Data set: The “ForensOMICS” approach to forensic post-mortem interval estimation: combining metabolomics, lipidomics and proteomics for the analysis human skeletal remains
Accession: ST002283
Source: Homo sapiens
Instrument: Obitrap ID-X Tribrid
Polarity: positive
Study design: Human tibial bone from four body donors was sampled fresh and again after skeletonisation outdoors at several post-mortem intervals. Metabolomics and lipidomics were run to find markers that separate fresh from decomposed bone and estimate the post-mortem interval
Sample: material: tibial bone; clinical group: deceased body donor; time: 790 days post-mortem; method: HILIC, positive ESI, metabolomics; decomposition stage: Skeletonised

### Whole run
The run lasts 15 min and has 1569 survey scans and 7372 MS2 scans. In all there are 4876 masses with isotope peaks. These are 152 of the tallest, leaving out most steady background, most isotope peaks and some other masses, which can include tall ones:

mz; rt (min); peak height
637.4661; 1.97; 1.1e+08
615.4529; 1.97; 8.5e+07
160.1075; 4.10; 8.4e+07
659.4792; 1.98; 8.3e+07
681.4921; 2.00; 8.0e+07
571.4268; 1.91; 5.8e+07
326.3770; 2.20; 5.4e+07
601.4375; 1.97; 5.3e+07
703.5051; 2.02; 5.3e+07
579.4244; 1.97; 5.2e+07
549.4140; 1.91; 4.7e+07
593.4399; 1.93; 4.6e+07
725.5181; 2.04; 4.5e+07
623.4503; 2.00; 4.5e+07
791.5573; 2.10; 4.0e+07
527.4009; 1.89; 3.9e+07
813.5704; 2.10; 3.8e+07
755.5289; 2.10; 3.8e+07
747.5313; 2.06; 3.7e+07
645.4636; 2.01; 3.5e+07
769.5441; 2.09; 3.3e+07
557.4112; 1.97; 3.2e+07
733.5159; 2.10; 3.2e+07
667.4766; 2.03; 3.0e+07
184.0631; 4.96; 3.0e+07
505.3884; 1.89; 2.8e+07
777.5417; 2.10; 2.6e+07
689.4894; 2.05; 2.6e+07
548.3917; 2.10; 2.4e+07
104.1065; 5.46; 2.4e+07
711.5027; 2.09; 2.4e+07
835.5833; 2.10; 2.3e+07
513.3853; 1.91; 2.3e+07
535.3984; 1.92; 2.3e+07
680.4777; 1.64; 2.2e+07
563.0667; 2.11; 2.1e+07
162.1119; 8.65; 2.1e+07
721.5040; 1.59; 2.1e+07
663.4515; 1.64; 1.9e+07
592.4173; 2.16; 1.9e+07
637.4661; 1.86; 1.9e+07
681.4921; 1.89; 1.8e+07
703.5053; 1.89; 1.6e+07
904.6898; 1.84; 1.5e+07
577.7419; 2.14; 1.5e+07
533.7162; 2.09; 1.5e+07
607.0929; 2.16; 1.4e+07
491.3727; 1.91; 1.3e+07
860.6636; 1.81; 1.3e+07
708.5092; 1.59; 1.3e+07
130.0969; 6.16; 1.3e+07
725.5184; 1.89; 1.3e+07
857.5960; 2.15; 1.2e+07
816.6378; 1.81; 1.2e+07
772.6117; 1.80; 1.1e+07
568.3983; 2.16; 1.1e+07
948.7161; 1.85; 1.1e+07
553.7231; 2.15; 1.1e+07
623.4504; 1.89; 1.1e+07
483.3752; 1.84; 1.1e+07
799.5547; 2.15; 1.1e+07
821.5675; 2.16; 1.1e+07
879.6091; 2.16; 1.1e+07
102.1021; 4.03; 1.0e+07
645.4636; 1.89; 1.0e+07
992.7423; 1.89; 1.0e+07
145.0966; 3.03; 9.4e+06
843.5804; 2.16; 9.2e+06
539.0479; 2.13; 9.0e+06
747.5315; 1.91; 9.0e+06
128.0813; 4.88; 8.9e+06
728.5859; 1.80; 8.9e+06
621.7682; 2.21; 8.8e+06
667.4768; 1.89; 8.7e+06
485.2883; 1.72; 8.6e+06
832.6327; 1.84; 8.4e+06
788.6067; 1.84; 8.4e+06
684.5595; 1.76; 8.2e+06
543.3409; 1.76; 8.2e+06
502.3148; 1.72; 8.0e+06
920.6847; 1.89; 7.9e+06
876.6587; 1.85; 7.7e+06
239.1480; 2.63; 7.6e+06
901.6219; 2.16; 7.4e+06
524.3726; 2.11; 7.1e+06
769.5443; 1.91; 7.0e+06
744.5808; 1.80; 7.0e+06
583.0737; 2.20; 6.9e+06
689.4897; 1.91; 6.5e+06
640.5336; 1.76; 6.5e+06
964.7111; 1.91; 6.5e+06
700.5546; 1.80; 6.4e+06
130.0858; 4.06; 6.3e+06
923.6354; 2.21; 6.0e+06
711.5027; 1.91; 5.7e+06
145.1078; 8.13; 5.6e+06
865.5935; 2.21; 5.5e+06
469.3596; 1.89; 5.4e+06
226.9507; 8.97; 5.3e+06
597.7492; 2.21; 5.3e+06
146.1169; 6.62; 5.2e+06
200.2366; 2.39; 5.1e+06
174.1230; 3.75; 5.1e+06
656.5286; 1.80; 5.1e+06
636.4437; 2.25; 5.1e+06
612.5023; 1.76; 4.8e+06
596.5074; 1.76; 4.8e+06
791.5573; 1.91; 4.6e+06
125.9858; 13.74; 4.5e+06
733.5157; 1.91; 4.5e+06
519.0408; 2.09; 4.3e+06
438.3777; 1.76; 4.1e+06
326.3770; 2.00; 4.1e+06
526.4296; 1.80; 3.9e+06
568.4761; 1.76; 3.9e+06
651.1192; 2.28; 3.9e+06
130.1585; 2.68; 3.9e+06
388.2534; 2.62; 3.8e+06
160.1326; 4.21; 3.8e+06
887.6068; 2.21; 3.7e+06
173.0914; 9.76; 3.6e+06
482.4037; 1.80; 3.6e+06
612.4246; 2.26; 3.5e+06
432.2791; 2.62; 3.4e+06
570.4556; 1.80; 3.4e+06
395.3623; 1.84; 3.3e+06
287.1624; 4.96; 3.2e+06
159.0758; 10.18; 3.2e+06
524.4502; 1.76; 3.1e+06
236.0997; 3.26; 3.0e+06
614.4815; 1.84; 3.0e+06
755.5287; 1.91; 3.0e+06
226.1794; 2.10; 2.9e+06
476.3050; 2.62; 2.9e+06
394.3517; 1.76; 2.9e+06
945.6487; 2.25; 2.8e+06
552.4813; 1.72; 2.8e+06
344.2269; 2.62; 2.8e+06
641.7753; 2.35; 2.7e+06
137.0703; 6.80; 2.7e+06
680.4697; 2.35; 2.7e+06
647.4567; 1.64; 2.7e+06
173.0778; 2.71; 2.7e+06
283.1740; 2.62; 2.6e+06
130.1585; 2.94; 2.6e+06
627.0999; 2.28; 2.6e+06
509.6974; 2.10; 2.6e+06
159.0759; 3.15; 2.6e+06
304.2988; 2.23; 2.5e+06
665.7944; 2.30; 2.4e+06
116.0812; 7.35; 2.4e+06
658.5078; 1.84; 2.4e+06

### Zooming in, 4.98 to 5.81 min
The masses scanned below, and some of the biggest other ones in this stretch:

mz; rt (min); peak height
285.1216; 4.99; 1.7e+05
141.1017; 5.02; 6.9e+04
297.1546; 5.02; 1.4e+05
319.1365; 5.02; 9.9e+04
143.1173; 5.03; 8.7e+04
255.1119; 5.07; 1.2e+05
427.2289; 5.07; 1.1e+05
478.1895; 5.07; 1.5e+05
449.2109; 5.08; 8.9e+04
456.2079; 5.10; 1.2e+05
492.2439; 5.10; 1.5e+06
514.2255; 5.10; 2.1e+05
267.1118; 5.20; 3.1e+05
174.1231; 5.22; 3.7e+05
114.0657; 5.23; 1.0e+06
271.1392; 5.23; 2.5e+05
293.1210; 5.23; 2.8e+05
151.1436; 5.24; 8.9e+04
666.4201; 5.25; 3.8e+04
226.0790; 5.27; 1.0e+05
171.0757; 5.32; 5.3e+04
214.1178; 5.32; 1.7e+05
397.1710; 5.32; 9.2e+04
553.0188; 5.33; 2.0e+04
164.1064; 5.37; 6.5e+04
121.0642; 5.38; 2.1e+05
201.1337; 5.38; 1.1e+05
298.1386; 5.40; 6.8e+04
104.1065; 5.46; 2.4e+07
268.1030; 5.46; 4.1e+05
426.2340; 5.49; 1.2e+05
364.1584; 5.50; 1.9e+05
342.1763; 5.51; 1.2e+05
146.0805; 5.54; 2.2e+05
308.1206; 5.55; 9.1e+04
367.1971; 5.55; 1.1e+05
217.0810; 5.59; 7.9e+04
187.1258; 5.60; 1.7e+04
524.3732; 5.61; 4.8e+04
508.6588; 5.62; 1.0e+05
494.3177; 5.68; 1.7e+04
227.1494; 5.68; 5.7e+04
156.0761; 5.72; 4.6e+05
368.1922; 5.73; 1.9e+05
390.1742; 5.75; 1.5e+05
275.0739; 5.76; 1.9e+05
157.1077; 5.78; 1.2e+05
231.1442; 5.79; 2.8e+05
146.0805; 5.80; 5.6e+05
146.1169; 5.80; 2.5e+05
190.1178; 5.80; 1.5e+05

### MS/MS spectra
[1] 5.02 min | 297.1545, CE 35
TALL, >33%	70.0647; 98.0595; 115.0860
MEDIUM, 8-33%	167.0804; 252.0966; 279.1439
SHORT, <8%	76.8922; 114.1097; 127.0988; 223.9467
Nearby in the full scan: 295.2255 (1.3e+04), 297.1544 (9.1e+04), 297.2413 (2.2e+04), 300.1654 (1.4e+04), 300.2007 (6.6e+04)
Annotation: Ion C13H21N4O4+, likely [M+H]+ of C13H20N4O4; structure open. (p = 0.96).
Ranked candidates for C13H20N4O4 [M+H]+: NC(=O)C1CCCN1C(=O)CNC(=O)C1CCCN1C=O (in silico) 13%; CC(NC(=O)C1CCC(=O)N1)C(=O)N1CCCC1C(N)=O 4%; none of these 83%
Peaks: 70.0647 = C4H8N+; 98.0595 = C5H8NO+ loss of C8H13N3O3; 115.0860 = C5H11N2O+ loss of C8H10N2O3; 167.0804 = C8H11N2O2+ loss of C5H10N2O2; 252.0966 = C11H14N3O4+ loss of C2H7N; 279.1439 = C13H19N4O3+ loss of H2O

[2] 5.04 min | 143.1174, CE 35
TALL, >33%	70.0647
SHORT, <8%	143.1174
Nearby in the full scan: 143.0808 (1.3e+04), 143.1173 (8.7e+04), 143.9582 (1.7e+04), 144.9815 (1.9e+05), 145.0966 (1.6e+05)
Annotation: Ion formula C7H15N2O+; adduct and structure open. (p = 0.97).
Ranked candidates for C7H14N2O [M+H]+: N,N-dimethylpyrrolidine-2-carboxamide, CN(C)C(=O)C1CCCN1 20%; none of these 80%
Peaks: 70.0647 = C4H8N+ loss of C3H7NO; 143.1174 = C7H15N2O+ (precursor)

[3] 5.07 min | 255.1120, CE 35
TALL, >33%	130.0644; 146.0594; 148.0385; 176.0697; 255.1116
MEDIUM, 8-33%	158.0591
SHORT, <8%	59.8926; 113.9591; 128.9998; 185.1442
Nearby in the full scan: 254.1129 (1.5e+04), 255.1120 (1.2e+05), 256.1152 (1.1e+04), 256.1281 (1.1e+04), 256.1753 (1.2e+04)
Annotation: Ion formula C15H15N2O2+; adduct and structure open. (p = 0.99).
Ranked candidates for C15H15N2O2 [M]+: O=C1Nc2ccccc2C1(O)CC[n+]1ccccc1 (in silico) 12%; none of these 88%
Peaks: 130.0644 = C9H8N+ loss of C6H7NO2; 146.0594 = C9H8NO+ loss of C6H7NO; 148.0385 = C8H6NO2+ loss of C7H9N; 158.0591 = C10H8NO+ loss of C5H7NO; 176.0697 = C10H10NO2+ loss of C5H5N; 255.1116 = C15H15N2O2+ (precursor)

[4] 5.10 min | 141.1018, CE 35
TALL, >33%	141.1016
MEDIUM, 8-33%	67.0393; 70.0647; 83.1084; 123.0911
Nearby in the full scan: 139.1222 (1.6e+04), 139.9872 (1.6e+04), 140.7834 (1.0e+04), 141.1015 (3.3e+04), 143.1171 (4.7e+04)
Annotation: Ion C7H13N2O+, likely [M+H]+ of C7H12N2O; structure open. (p = 0.72).
Ranked candidates for C7H12N2O [M+H]+: 3-amino-5,6,7,7a-tetrahydro-1H-pyrrolizin-1-ol, NC1=CC(O)C2CCCN12 37%; 2-amino-1-(2,3-dihydropyrrol-1-yl)propan-1-one, CC(N)C(=O)N1C=CCC1 3%; none of these 60%
Peaks: 70.0647 = C4H8N+ loss of C3H5NO; 123.0911 = C7H11N2+ loss of H2O; 141.1016 = C7H13N2O+ (precursor)

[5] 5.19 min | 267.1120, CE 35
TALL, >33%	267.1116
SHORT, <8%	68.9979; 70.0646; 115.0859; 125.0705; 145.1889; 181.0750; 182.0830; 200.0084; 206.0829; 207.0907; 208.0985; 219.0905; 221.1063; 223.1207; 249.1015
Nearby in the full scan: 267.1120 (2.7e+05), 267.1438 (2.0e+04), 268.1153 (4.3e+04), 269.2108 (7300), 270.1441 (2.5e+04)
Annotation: Ion C16H15N2O2+, likely [M+H]+ of C16H14N2O2; structure open. (p = 0.90).
Peaks: 70.0646 = C4H8N+ loss of C12H7NO2; 125.0705 = C6H9N2O+ loss of C10H6O; 181.0750 = C12H9N2+ loss of C4H6O2; 182.0830 = C12H10N2+•; 206.0829 = C14H10N2+•; 207.0907 = C14H11N2+ loss of C2H4O2; 208.0985 = C14H12N2+•; 219.0905 = C15H11N2+ loss of CH4O2; 221.1063 = C15H13N2+ loss of CH2O2; 249.1015 = C16H13N2O+ loss of H2O; 267.1116 = C16H15N2O2+ (precursor)

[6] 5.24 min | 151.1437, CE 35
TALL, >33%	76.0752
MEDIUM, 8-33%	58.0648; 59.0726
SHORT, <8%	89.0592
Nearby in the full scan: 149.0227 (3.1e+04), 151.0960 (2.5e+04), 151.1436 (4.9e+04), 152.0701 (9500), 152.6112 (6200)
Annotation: Ion formula C6H19N2O2+; adduct and structure open. (p = 1.00).
Peaks: 58.0648 = C3H8N+; 76.0752 = C3H10NO+ loss of C3H9NO

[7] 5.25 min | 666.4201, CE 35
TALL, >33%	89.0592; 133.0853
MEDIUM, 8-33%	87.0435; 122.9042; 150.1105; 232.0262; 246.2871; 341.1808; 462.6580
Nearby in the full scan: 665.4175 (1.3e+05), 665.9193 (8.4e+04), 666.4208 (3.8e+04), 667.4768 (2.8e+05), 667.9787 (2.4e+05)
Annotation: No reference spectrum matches. No confident formula. The spectrum may be mixed.

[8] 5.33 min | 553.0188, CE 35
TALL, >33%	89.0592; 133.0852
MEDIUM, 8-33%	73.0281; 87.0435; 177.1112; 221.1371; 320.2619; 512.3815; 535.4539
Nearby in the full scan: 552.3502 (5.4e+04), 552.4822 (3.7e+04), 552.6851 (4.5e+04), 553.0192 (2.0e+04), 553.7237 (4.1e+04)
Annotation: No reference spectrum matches. No confident formula. The spectrum may be mixed.

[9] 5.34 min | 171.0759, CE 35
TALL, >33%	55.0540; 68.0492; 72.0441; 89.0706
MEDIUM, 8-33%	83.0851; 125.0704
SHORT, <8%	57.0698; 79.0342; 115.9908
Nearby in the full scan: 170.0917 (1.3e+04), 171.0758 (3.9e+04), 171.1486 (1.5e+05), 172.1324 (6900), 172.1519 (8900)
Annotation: Ion C7H11N2O3+, likely [M+H]+ of C7H10N2O3; structure open. (p = 0.70) The spectrum may be mixed.
Ranked candidates for C7H10N2O3 [M+H]+: O=C(O)CNC(=O)C1CC=CN1 (in silico) 10%; none of these 90%
Peaks: 55.0540 = C4H7+ loss of C3H4N2O3; 57.0698 = C4H9+ loss of C3H2N2O3; 68.0492 = C4H6N+ loss of C3H5NO3; 72.0441 = C3H6NO+ loss of C4H5NO2; 83.0851 = C6H11+ loss of CN2O3; 89.0706 = C3H9N2O+ loss of C4H2O2; 125.0704 = C6H9N2O+ loss of CH2O2

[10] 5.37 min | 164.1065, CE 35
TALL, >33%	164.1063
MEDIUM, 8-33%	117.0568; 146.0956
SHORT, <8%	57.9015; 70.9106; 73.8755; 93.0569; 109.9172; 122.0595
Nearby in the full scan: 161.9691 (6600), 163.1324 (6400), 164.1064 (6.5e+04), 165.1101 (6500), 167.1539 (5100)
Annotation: Ion formula C10H14NO+; adduct and structure open. (p = 0.92).
Ranked candidates for C10H13NO [M+H]+: CC(=O)c1cc(C(C)C)ccn1 7%; OC1CCCc2ccncc2C1 (in silico) 5%; none of these 88%
Peaks: 93.0569 = C6H7N+•; 117.0568 = C8H7N+•; 122.0595 = C7H8NO+ loss of C3H6; 146.0956 = C10H12N+ loss of H2O; 164.1063 = C10H14NO+ (precursor)

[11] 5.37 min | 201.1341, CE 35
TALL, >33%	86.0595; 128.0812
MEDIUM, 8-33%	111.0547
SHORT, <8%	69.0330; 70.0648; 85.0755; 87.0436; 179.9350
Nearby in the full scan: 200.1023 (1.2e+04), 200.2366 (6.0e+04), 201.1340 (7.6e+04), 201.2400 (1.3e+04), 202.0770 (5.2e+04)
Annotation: Ion formula C8H17N4O2+; adduct and structure open. (p = 0.99).
Peaks: 69.0330 = C4H5O+ loss of C4H12N4O; 70.0648 = C4H8N+ loss of C4H9N3O2; 85.0755 = C4H9N2+ loss of C4H8N2O2; 86.0595 = C4H8NO+ loss of C4H9N3O; 87.0436 = C4H7O2+ loss of C4H10N4; 111.0547 = C5H7N2O+ loss of C3H10N2O; 128.0812 = C5H10N3O+ loss of C3H7NO

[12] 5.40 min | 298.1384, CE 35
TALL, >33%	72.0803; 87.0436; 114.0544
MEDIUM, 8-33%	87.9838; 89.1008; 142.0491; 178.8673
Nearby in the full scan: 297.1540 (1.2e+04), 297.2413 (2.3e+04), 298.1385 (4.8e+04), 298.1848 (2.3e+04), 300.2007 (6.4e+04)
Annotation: Ion formula C13H20N3O5+; adduct and structure open. (p = 0.97).
Peaks: 72.0803 = C4H10N+; 87.0436 = C4H7O2+; 114.0544 = C5H8NO2+ loss of C8H12N2O3; 142.0491 = C6H8NO3+ loss of C7H12N2O2

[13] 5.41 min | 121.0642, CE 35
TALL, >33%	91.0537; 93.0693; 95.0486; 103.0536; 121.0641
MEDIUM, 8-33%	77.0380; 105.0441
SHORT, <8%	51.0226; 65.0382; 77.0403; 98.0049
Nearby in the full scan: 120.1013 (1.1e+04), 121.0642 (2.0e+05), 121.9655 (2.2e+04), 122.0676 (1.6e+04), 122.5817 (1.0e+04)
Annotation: Ion formula C8H9O+; adduct and structure open. (p = 1.00).
Peaks: 51.0226 = C4H3+ loss of C4H6O; 65.0382 = C5H5+ loss of C3H4O; 77.0380 = C6H5+ loss of C2H4O; 91.0537 = C7H7+ loss of CH2O; 93.0693 = C7H9+ loss of CO; 95.0486 = C6H7O+ loss of C2H2; 103.0536 = C8H7+ loss of H2O; 121.0641 = C8H9O+ (precursor)

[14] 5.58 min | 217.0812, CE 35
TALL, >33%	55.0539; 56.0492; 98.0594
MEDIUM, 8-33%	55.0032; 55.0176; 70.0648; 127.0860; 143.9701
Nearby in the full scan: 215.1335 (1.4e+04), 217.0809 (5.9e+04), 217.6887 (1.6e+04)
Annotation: Ion formula C8H13N2O5+; adduct and structure open. (p = 0.99).
Peaks: 55.0176 = C3H3O+ loss of C5H10N2O4; 55.0539 = C4H7+ loss of C4H6N2O5; 56.0492 = C3H6N+ loss of C5H7NO5; 70.0648 = C4H8N+ loss of C4H5NO5; 98.0594 = C5H8NO+ loss of C3H5NO4; 127.0860 = C6H11N2O+ loss of C2H2O4

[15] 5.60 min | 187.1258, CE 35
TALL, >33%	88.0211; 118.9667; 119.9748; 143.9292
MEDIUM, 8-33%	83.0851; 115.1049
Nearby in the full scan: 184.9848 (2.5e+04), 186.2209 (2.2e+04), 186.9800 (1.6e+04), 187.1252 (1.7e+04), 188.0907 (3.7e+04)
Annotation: Ion formula C9H19N2S+; adduct and structure open. This scan alone may not settle the call. Much of the strong signal is not assigned to this ion.

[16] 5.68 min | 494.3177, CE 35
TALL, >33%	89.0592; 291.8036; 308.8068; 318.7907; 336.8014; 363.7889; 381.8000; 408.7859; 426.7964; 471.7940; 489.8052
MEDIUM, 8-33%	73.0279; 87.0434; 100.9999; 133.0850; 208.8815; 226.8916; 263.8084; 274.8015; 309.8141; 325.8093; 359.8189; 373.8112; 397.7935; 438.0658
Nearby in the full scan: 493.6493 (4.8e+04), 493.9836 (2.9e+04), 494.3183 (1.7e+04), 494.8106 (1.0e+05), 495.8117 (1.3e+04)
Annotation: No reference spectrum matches. No confident formula. The spectrum may be mixed.

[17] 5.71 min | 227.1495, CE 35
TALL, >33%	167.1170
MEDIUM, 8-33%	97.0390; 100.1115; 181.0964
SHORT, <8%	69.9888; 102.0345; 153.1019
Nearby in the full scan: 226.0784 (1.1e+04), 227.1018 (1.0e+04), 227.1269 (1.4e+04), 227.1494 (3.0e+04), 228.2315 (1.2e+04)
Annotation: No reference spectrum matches. No confident formula.

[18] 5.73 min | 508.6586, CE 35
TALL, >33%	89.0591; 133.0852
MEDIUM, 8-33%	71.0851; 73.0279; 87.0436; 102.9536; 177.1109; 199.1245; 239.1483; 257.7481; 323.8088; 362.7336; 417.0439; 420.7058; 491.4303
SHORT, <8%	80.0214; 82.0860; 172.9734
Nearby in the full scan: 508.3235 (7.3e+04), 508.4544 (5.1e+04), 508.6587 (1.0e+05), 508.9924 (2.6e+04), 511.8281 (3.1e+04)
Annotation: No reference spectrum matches. No confident formula. The spectrum may be mixed.

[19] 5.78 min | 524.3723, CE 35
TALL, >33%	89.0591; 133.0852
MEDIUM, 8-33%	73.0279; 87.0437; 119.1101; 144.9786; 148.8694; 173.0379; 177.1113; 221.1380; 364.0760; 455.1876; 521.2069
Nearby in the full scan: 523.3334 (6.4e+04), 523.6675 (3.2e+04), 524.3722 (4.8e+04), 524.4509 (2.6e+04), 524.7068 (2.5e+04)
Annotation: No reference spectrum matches. No confident formula. The spectrum may be mixed.

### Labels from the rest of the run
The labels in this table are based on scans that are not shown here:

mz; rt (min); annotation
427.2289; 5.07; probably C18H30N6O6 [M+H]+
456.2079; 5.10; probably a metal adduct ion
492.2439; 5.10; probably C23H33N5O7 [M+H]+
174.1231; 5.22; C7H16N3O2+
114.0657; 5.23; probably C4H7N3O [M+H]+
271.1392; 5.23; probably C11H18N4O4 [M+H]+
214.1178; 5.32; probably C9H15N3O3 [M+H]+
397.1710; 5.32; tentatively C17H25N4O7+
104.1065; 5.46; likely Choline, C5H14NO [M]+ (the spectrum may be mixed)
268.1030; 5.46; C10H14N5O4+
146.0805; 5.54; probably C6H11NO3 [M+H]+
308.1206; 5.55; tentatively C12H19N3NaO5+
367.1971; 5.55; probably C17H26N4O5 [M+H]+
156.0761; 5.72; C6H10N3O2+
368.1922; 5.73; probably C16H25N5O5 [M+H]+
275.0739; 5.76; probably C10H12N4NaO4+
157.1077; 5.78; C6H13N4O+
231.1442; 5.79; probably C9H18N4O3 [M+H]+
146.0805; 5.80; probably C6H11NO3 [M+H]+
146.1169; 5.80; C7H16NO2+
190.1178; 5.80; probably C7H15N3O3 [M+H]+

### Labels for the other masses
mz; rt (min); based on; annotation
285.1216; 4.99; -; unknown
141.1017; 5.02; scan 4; probably C7H12N2O [M+H]+
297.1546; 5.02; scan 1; probably C13H20N4O4 [M+H]+
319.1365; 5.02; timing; probably [M+Na]+ of the molecule that gives 297.1546 (C13H20N4O4)
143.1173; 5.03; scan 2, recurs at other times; C7H15N2O+ (perhaps background, or a peak's tail)
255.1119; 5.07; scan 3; C15H15N2O2+
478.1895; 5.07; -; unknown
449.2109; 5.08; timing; probably [M+Na]+ of the molecule that gives 427.2289 (C18H30N6O6)
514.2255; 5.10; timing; probably [M+Na]+ of the molecule that gives 492.2439 (C23H33N5O7)
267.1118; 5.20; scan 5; probably C16H14N2O2 [M+H]+
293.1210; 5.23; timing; probably [M+Na]+ of the molecule that gives 271.1392 (C11H18N4O4)
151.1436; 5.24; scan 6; C6H19N2O2+
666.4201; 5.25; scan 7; unknown
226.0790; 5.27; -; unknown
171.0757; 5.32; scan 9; probably C7H10N2O3 [M+H]+ (the spectrum may be mixed)
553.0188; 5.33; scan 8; unknown
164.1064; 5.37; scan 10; C10H14NO+
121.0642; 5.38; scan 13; C8H9O+
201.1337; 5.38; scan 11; C8H17N4O2+
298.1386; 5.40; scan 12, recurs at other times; C13H20N3O5+ (perhaps background, or a peak's tail)
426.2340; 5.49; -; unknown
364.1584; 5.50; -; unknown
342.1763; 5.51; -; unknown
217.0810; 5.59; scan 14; C8H13N2O5+
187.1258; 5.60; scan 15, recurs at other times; probably C9H19N2S+ (the spectrum may be mixed) (perhaps background, or a peak's tail)
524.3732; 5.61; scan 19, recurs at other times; unknown (perhaps background, or a peak's tail)
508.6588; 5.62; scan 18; unknown
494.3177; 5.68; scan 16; unknown
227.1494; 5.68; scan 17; unknown
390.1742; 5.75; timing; probably [M+Na]+ of the molecule that gives 368.1922 (C16H25N5O5)

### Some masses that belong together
- At 5.02 min, 2 masses probably come from one molecule, C13H20N4O4: 297.1546 [M+H]+ and 319.1365 [M+Na]+.
- At 5.07 min, 2 masses probably come from one molecule, C18H30N6O6: 427.2289 [M+H]+ and 449.2109 [M+Na]+.
- At 5.10 min, 2 masses probably come from one molecule, C23H33N5O7: 492.2439 [M+H]+ and 514.2255 [M+Na]+.
- At 5.23 min, 2 masses probably come from one molecule, C11H18N4O4: 271.1392 [M+H]+ and 293.1210 [M+Na]+.
- At 5.73 min, 2 masses probably come from one molecule, C16H25N5O5: 368.1922 [M+H]+ and 390.1742 [M+Na]+.